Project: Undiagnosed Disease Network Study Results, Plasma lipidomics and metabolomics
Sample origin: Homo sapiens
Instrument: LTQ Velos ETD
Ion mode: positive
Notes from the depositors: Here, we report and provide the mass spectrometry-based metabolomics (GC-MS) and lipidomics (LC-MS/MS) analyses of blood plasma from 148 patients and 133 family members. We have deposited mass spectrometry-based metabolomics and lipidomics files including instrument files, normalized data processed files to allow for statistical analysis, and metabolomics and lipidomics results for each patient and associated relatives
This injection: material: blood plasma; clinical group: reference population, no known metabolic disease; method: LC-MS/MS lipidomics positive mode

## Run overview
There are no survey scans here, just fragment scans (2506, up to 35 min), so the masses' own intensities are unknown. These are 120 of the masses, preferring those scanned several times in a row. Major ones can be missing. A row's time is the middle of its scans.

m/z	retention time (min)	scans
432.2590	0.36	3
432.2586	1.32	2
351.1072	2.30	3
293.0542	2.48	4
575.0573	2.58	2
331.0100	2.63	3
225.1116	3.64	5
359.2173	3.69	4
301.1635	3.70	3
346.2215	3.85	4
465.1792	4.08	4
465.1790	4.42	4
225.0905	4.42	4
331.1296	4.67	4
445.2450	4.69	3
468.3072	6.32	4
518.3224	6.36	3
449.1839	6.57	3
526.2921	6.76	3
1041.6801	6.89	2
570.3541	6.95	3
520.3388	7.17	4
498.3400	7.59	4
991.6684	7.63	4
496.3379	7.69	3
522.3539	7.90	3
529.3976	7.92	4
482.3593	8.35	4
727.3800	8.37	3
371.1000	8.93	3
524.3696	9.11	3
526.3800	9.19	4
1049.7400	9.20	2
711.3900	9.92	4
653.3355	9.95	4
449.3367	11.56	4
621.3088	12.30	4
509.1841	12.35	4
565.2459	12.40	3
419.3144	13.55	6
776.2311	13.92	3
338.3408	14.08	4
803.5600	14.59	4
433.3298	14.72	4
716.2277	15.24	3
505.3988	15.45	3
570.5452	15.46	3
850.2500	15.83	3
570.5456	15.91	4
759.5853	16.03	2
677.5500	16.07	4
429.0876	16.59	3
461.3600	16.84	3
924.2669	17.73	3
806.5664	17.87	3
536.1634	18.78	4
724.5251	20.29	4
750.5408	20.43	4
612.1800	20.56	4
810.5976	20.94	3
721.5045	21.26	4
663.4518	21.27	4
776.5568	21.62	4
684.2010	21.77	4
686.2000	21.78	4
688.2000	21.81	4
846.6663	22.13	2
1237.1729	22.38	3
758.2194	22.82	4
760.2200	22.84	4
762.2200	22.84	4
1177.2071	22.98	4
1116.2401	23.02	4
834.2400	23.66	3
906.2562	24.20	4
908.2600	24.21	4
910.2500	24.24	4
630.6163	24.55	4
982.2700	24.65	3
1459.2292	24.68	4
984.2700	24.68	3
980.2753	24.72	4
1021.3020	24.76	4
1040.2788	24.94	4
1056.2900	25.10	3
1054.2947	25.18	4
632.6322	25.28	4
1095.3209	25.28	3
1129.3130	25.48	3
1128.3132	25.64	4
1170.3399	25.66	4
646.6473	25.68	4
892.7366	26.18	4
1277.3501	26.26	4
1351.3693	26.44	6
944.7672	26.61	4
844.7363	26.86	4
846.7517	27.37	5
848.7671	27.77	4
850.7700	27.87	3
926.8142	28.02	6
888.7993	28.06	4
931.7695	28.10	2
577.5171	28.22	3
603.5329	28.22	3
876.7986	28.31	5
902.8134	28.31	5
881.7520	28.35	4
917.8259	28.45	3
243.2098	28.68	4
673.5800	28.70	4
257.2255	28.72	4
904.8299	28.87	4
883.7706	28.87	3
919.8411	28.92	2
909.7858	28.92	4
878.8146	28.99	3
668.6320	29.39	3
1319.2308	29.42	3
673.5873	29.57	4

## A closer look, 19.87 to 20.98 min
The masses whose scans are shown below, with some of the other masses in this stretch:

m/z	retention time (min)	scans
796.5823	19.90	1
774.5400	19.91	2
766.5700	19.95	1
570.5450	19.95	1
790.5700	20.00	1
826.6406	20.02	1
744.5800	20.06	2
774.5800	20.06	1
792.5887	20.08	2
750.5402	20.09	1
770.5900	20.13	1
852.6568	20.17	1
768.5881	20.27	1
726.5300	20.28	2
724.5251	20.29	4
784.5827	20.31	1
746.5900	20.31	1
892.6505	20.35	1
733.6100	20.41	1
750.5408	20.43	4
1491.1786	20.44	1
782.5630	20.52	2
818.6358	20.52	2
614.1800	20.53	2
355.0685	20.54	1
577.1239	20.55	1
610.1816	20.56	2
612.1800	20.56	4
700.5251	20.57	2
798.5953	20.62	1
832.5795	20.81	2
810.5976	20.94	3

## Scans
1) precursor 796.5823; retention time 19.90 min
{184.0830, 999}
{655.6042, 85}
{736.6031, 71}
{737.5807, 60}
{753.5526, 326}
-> Tentative composition C45H83NO8P+. This scan alone may not settle the call.

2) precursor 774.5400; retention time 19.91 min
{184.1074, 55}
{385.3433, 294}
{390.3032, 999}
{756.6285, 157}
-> Tentative composition C45H77NO7P+. This scan alone may not settle the call. (p = 0.80)

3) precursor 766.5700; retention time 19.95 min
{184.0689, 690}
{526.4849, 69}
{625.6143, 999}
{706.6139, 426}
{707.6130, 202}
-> Tentative composition C44H81NO7P+. This scan alone may not settle the call.

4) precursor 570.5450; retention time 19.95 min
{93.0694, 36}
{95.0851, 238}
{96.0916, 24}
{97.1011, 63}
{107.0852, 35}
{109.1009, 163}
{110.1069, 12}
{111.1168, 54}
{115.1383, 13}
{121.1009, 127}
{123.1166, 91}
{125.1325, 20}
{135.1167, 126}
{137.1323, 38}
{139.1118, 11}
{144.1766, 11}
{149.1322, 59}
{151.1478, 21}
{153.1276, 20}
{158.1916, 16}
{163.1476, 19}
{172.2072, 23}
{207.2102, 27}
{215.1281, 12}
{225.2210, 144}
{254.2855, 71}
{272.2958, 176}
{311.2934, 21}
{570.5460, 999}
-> Small ions: 163.1476 C12H19+, 153.1276 C10H17O+, 151.1478 C11H19+, 149.1322 C11H17+, 137.1323 C10H17+, 135.1167 C10H15+, 125.1325 C9H17+, 123.1166 C9H15+, 121.1009 C9H13+, 111.1168 C8H15+, 109.1009 C8H13+, 107.0852 C8H11+, 97.1011 C7H13+, 95.0851 C7H11+, 93.0694 C7H9+.

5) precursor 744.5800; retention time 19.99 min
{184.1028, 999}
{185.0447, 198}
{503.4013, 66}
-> Tentative composition C42H81NO7P+. What was isolated is the M+2 isotope of that ion.

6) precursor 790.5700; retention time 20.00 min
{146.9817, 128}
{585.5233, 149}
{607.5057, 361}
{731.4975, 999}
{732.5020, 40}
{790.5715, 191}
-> Ion C44H82NNaO7P+, likely [M+Na]+ of C44H82NO7P; structure open. (p = 0.77). Class: Glycerophospholipids.
Peaks: 146.9817 C2H5NaO4P+; 585.5233 C39H69O3+; 731.4975 C41H73NaO7P+ loss of C3H9N; 790.5715 C44H82NNaO7P+ precursor

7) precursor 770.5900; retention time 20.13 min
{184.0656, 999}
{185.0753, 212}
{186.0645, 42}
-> Tentative composition C47H80NO7+. This scan alone may not settle the call. Much of the strong signal is not assigned to this ion.

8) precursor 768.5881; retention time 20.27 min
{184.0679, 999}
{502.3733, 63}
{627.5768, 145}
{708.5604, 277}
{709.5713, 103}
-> Tentative composition C44H83NO7P+. Much of the strong signal is not assigned to this ion.

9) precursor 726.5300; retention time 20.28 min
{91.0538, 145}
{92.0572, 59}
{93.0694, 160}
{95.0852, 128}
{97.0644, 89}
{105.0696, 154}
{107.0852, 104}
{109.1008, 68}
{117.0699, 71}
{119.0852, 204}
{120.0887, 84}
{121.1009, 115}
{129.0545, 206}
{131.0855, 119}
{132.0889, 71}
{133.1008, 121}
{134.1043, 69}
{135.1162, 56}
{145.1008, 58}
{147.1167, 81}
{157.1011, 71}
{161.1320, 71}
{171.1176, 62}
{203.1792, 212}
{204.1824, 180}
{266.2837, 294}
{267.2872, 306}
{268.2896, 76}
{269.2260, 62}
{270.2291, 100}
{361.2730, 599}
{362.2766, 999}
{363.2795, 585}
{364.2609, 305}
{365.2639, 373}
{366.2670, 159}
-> Small ions: 161.1320 C12H17+, 157.1011 C12H13+, 147.1167 C11H15+, 145.1008 C11H13+, 135.1162 C10H15+, 133.1008 C10H13+, 131.0855 C10H11+, 129.0545 C6H9O3+, 121.1009 C9H13+, 119.0852 C9H11+, 117.0699 C9H9+, 109.1008 C8H13+, 107.0852 C8H11+, 105.0696 C8H9+, 97.0644 C6H9O+, 95.0852 C7H11+, 93.0694 C7H9+, 91.0538 C7H7+.

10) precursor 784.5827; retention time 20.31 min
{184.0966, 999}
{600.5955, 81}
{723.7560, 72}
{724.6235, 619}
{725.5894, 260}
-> Ion C44H83NO8P+, likely [M+H]+ of C44H82NO8P; structure open. (p = 0.88). Class: Glycerophospholipids. This scan alone may not settle the call.
Peaks: 184.0966 C9H14NO3+

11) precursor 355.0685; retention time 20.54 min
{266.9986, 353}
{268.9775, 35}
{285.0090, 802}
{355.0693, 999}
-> Likely siloxane background ion. (p = 0.95)

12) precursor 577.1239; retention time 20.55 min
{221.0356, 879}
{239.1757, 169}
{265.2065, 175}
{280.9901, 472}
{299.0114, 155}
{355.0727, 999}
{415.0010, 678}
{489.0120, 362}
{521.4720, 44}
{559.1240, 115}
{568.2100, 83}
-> Likely siloxane background ion. This scan alone may not settle the call. (p = 0.93)

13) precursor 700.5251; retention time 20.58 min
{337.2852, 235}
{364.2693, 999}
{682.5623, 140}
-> Tentative composition C39H75NO7P+.

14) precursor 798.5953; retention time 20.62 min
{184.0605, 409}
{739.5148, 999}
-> Tentative composition C45H85NO8P+. This scan alone may not settle the call.

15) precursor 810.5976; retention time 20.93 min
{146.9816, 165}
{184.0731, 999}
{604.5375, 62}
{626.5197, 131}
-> Ion C46H85NO8P+, likely [M+H]+ of C46H84NO8P; structure open. (p = 0.99). Class: Glycerophospholipids.
Peaks: 184.0731 C5H15NO4P+

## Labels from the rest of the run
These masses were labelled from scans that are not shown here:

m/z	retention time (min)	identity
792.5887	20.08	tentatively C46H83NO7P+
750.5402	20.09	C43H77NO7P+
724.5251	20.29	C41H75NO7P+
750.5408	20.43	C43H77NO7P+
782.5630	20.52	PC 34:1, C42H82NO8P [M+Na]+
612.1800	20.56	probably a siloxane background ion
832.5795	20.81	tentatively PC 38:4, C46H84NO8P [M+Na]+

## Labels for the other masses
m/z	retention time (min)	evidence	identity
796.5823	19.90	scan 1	tentatively C45H83NO8P+
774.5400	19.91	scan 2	tentatively C45H77NO7P+
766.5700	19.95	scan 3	tentatively C44H81NO7P+
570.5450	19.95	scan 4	unknown
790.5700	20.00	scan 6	probably C44H82NO7P [M+Na]+
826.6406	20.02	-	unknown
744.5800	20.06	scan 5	perhaps an isotope peak of C42H81NO7P+
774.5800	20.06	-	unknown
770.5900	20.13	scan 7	tentatively C47H80NO7+ (the spectrum may be mixed)
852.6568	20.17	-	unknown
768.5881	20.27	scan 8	tentatively C44H83NO7P+ (the spectrum may be mixed)
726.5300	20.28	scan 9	unknown
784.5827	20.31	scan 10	probably C44H82NO8P [M+H]+
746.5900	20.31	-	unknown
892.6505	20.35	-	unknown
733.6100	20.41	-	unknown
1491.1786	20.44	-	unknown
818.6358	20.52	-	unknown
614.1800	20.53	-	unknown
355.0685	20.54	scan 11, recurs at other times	probably a siloxane background ion (perhaps background, or a peak's tail)
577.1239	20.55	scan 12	probably a siloxane background ion
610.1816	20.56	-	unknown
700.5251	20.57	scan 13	tentatively C39H75NO7P+
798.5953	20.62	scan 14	tentatively C45H85NO8P+
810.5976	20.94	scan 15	probably C46H84NO8P [M+H]+